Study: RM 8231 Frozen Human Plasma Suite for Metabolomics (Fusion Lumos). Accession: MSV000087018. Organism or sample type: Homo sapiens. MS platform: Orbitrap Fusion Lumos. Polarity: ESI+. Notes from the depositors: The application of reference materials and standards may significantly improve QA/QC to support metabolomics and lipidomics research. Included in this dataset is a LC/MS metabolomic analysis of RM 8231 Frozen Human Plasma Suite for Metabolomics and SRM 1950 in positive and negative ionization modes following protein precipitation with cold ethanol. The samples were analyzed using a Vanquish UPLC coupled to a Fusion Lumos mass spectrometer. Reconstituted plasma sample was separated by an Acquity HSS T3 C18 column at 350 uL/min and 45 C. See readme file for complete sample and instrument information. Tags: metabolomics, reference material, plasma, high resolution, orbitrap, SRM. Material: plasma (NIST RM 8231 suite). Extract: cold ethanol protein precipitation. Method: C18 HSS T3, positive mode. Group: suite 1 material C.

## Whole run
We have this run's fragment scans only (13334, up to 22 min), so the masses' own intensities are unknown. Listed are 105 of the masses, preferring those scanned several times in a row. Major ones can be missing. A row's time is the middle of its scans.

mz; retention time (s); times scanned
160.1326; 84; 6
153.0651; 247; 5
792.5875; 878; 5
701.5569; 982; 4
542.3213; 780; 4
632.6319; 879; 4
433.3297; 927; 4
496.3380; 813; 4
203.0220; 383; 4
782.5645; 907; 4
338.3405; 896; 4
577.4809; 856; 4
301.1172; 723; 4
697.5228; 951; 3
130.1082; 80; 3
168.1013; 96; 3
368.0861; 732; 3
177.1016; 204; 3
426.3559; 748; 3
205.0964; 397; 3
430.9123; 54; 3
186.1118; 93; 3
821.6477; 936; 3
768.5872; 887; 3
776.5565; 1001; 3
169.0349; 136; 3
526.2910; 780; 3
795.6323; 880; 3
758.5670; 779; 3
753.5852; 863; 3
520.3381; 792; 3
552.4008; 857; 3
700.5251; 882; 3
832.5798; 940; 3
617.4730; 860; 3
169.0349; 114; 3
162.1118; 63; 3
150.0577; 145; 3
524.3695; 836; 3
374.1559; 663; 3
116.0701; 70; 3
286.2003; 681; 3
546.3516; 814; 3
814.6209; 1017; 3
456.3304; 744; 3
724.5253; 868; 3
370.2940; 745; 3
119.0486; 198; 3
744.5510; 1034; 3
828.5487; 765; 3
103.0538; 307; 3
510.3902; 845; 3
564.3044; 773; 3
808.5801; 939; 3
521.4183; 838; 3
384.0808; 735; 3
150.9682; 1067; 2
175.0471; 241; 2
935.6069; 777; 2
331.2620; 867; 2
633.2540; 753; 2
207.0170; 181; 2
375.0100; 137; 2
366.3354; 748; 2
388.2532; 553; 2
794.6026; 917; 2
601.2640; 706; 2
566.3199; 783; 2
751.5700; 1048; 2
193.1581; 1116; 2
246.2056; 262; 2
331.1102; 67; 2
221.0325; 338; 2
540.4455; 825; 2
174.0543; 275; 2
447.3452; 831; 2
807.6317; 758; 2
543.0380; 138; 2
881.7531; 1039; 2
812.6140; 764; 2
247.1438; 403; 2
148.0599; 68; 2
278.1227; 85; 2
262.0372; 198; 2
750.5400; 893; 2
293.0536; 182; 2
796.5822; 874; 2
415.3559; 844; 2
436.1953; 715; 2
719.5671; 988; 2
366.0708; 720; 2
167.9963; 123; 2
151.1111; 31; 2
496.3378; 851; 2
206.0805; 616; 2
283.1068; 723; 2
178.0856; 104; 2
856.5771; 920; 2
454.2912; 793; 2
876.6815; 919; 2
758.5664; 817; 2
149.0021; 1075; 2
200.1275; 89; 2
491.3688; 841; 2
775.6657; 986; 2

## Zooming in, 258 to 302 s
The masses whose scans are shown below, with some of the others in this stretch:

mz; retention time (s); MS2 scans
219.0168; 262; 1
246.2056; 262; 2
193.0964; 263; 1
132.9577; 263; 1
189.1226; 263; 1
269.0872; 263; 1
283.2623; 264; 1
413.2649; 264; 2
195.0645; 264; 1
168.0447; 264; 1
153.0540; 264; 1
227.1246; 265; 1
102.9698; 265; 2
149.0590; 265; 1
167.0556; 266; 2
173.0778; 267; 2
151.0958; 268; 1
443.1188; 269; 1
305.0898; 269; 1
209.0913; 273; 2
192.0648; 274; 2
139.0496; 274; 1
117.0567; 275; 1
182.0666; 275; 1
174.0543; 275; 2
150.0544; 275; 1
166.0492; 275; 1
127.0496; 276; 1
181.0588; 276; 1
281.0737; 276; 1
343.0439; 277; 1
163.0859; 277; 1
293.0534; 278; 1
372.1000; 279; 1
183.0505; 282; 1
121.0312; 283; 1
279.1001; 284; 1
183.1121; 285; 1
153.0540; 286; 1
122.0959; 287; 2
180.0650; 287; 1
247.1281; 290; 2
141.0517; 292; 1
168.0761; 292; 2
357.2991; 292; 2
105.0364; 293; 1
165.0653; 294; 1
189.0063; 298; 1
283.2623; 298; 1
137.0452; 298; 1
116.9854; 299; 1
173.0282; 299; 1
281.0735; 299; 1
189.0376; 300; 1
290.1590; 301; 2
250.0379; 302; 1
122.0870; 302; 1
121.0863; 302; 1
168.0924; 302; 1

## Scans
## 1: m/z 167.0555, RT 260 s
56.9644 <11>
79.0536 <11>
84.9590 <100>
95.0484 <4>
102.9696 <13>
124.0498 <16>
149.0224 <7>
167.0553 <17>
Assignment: Losses from the precursor: HNCO to 124.0498. Low-mass fragments fit 124.0498 C5H6N3O+. Formula: undetermined. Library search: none.

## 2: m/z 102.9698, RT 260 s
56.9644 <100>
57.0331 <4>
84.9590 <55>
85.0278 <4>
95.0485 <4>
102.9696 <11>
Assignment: Reads as calcium adduct ion (CaCH3O3+).

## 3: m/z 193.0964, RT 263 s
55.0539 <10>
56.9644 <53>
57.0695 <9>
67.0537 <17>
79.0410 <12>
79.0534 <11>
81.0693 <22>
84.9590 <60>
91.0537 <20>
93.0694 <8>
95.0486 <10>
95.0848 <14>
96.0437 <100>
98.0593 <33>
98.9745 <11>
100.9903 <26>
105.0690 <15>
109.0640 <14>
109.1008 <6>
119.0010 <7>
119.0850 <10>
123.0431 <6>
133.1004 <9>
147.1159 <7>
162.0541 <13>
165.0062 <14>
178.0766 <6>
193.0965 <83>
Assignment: Likely cotinine N-oxide, CN1C(=O)CCC1c1ccc[n+]([O-])c1 (C10H12N2O2, [M+H]+).
Ranked candidates for C10H12N2O2 [M+H]+:
  cotinine N-oxide, CN1C(=O)CCC1c1ccc[n+]([O-])c1 (73%)
  none of these (27%)
Peak assignments:
  193.0965 C10H13N2O2+ precursor
  162.0541 C9H8NO2+ loss of CH5N
  123.0431 C7H7O2+ loss of C3H6N2
  119.0850 C9H11+ loss of CH2N2O2
  109.1008 C8H13+ loss of C2N2O2
  109.0640 C7H9O+ loss of C3H4N2O
  105.0690 C8H9+ loss of C2H4N2O2
  98.0593 C5H8NO+ loss of C5H5NO
  96.0437 C5H6NO+ loss of C5H7NO
  95.0848 C7H11+ loss of C3H2N2O2
  95.0486 C6H7O+ loss of C4H6N2O
  93.0694 C7H9+
  91.0537 C7H7+
  81.0693 C6H9+
  79.0534 C6H7+
  79.0410 C5H5N+•
  67.0537 C5H7+
  57.0695 C4H9+
  55.0539 C4H7+

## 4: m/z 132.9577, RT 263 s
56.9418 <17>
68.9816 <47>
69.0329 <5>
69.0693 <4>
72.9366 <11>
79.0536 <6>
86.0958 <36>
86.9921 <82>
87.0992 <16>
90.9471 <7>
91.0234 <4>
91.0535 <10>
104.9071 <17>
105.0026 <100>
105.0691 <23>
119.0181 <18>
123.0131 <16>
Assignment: Losses from the precursor: C2H4O2 to 72.9366. Formula: undetermined. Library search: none.

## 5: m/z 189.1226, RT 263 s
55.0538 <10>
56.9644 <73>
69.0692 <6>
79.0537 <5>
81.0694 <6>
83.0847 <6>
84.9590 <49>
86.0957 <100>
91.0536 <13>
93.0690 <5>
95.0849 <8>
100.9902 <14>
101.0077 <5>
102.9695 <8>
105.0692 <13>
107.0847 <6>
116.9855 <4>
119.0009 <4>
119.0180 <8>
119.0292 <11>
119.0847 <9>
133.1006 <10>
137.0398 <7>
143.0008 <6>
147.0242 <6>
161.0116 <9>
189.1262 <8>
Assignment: C8H17N2O3+; most likely C8H16N2O3 as [M+H]+. No structure assigned. Much of the strong signal is not assigned to this ion.

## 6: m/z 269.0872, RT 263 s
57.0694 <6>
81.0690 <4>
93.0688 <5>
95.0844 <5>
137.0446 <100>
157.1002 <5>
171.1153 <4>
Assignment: Tentatively Inosine, O=c1nc[nH]c2c1ncn2C1OC(CO)C(O)C1O (C10H12N4O5, [M+H]+).
Ranked candidates for C10H12N4O5 [M+H]+:
  Inosine, O=c1nc[nH]c2c1ncn2C1OC(CO)C(O)C1O (70%)
  Allopurinol riboside, OCC1OC(n2ncc3c(O)ncnc32)C(O)C1O (6%)
  none of these (24%)
Peak assignments:
  137.0446 C5H5N4O+
  95.0844 C7H11+
  93.0688 C7H9+
  81.0690 C6H9+
  57.0694 C4H9+

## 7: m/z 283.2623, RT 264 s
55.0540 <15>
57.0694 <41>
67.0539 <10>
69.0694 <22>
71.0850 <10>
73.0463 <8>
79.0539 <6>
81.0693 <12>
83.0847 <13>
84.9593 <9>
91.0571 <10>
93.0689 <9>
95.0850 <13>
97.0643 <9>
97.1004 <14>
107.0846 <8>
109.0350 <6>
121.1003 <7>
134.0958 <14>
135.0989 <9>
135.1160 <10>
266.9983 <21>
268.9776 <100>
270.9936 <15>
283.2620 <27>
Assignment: Ion formula C18H35O2+; adduct and structure open.

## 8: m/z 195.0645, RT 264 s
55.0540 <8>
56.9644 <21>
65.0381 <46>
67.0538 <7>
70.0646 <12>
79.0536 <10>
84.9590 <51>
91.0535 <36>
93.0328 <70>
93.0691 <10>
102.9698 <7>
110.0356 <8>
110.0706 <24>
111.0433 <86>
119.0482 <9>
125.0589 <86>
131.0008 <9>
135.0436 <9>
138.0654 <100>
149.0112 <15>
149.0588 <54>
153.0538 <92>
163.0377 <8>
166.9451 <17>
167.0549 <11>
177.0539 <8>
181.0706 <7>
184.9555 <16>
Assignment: Losses from the precursor: C2H2O to 153.0538, CH2O2 to 149.0588. Low-mass fragments fit 153.0538 C8H9O3+, 138.0654 C6H8N3O+, 125.0589 C7H9O2+, 111.0433 C6H7O2+, 93.0691 C7H9+, 93.0328 C6H5O+, 91.0535 C7H7+, 79.0536 C6H7+, 67.0538 C5H7+, 65.0381 C5H5+, 55.0540 C4H7+. Commonly read as 91.0535 (benzyl or tropylium), though other structures fit. Formula: undetermined. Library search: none.

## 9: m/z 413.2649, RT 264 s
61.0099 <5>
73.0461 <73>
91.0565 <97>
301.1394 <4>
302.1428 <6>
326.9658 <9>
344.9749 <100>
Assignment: Ion formula C24H38NaO4+; adduct and structure open. A better scan would help confirm this. Much of the strong signal is not assigned to this ion.

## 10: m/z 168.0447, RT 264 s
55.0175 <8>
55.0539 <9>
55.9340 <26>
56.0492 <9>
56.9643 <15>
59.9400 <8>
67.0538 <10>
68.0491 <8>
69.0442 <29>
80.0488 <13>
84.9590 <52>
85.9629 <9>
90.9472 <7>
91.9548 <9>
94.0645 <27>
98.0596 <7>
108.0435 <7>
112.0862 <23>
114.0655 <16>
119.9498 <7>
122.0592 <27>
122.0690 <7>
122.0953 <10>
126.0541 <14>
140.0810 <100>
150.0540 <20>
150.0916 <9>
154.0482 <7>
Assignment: Low-mass fragments fit 94.0645 C6H8N+. Formula: undetermined. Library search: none.

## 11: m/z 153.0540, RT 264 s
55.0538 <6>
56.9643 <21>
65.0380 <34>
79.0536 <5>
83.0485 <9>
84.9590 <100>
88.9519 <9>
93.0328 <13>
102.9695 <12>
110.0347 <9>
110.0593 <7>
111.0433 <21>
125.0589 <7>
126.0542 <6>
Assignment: Best ion formula, uncertain: C8H9O3+. Much of the strong signal is not assigned to this ion.

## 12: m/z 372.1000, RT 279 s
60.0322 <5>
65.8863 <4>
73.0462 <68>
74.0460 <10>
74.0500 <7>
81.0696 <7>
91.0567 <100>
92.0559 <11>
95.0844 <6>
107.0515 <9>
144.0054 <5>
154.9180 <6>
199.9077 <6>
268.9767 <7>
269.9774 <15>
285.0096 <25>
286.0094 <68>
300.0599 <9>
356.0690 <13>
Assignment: Low-mass fragments fit 95.0844 C7H11+, 81.0696 C6H9+. Formula: undetermined. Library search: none.

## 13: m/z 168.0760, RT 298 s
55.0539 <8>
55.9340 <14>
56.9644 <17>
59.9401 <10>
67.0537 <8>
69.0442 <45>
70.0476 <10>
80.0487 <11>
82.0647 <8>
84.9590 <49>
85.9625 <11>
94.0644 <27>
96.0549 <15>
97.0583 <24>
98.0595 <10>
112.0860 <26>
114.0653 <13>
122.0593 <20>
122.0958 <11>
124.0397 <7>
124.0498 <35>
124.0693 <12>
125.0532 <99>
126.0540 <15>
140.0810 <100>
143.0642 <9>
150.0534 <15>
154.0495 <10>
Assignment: Best ion formula, uncertain: C7H10N3O2+.

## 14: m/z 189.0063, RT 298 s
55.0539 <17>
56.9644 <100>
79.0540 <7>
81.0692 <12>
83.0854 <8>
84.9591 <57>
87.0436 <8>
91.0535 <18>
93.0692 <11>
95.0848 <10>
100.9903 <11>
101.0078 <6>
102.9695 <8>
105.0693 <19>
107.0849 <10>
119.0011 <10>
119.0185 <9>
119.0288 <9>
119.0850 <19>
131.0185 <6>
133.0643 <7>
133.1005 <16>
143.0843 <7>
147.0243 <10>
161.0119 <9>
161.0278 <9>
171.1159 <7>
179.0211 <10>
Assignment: Losses from the precursor: C5H8O4 to 56.9644. Formula: undetermined. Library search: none.

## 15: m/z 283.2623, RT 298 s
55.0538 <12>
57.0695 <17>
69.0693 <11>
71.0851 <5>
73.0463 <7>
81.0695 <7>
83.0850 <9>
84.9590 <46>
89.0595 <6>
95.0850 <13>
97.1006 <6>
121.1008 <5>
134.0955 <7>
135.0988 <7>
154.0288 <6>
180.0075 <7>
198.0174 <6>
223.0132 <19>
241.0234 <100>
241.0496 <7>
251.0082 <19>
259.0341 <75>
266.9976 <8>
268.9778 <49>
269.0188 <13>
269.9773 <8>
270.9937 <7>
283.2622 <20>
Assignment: Ion formula C18H35O2+; adduct and structure open. A better scan would help confirm this. Much of the strong signal is not assigned to this ion.

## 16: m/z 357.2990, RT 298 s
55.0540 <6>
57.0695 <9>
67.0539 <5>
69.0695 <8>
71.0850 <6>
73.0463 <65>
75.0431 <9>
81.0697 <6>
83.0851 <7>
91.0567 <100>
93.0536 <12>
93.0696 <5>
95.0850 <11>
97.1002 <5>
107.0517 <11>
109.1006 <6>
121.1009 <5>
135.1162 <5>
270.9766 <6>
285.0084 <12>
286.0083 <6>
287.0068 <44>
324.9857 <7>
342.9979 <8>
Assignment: Best ion formula, uncertain: C21H41O4+. Much of the strong signal is not assigned to this ion.

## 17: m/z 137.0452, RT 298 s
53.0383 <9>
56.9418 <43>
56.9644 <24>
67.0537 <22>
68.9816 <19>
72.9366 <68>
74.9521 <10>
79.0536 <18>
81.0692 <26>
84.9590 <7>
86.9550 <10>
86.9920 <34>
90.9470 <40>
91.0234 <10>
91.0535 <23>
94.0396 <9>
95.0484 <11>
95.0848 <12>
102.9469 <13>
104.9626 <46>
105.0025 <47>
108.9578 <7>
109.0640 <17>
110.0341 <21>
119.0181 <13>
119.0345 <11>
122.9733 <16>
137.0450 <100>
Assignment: Ion formula C5H5N4O+; adduct and structure open. Much of the strong signal is not assigned to this ion.

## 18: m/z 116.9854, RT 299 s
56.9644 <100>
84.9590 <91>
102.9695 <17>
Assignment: Likely inorganic or metal-containing ion.

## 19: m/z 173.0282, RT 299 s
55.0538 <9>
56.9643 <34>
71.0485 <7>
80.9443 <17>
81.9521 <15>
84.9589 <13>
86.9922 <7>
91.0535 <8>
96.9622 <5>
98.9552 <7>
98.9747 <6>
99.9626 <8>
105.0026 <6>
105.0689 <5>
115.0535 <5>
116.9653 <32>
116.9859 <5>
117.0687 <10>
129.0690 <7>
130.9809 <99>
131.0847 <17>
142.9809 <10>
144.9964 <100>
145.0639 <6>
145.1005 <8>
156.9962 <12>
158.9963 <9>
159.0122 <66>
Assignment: Likely inorganic or metal-containing ion. A better scan would help confirm this.

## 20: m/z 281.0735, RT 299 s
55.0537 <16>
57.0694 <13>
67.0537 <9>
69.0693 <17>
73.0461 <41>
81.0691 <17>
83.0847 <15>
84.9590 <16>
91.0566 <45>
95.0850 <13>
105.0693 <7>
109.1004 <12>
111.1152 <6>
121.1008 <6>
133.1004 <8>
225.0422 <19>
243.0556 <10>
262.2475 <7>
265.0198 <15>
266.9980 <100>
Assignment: Likely siloxane background ion.

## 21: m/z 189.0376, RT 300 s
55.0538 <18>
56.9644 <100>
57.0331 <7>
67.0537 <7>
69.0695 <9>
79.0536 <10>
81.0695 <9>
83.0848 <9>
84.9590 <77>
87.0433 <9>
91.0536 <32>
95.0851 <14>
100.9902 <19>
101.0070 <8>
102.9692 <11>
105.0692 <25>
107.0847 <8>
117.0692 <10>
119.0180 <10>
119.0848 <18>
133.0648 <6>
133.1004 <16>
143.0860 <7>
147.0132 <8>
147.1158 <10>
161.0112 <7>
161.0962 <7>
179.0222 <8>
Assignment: Ion formula C6H6N4NaO2+; adduct and structure open. This ion alone may not settle the call. Much of the strong signal is not assigned to this ion.

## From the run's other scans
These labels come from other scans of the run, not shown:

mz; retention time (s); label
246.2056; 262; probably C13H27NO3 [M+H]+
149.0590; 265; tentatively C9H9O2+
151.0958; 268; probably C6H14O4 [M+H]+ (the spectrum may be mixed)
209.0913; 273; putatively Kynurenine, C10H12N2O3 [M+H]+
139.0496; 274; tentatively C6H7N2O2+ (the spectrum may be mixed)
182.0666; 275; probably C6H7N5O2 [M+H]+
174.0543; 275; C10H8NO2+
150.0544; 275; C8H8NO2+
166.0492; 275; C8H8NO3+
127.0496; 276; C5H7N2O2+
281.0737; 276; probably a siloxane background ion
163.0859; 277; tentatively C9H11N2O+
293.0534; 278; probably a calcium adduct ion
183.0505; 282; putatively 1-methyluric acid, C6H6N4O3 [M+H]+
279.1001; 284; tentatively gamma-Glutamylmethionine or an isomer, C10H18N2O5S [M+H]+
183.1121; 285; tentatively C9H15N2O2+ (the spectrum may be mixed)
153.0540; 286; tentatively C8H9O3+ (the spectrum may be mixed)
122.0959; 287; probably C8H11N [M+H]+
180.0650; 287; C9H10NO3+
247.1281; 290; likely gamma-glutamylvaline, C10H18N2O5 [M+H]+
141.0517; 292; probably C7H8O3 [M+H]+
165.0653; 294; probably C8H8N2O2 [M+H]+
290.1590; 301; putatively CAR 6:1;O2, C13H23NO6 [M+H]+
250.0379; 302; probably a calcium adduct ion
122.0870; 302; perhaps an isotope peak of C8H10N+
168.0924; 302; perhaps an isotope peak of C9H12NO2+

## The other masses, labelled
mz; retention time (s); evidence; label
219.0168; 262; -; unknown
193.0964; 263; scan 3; likely cotinine N-oxide, C10H12N2O2 [M+H]+
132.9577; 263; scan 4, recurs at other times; unknown (perhaps background, or a peak's tail)
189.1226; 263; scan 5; probably C8H16N2O3 [M+H]+ (the spectrum may be mixed)
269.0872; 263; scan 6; tentatively Inosine, C10H12N4O5 [M+H]+
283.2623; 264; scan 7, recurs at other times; probably C18H35O2+ (perhaps background, or a peak's tail)
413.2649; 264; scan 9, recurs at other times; probably C24H38NaO4+ (the spectrum may be mixed) (perhaps background, or a peak's tail)
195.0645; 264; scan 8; unknown
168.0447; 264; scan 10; unknown
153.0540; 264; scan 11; tentatively C8H9O3+ (the spectrum may be mixed)
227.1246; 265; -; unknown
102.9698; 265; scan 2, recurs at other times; probably a calcium adduct ion (perhaps background, or a peak's tail)
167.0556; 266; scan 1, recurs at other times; unknown (perhaps background, or a peak's tail)
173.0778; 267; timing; probably [M+Na]+ of the molecule that gives 151.0958 (C6H14O4)
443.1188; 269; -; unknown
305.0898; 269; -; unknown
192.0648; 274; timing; probably [M+H-NH3]+ of the molecule that gives 209.0913 (putatively Kynurenine)
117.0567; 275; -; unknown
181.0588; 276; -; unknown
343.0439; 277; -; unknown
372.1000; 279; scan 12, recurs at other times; unknown (perhaps background, or a peak's tail)
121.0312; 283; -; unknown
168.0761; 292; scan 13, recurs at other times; tentatively C7H10N3O2+ (perhaps background, or a peak's tail)
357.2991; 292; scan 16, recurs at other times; tentatively C21H41O4+ (the spectrum may be mixed) (perhaps background, or a peak's tail)
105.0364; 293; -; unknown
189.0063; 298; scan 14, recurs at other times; unknown (perhaps background, or a peak's tail)
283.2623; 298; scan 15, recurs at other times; probably C18H35O2+ (the spectrum may be mixed) (perhaps background, or a peak's tail)
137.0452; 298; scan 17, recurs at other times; probably C5H5N4O+ (the spectrum may be mixed) (perhaps background, or a peak's tail)
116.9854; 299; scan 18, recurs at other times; probably an inorganic or metal-containing ion (perhaps background, or a peak's tail)
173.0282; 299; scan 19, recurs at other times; probably an inorganic or metal-containing ion (perhaps background, or a peak's tail)
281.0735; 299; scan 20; probably a siloxane background ion
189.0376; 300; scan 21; probably C6H6N4NaO2+ (the spectrum may be mixed)
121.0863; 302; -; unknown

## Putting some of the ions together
- At 268 s, 2 masses probably come from one molecule, C6H14O4: 151.0958 [M+H]+ and 173.0778 [M+Na]+.
- At 273 s, 2 masses probably come from one molecule, putatively Kynurenine (C10H12N2O3): 209.0913 [M+H]+ and 192.0648 [M+H-NH3]+.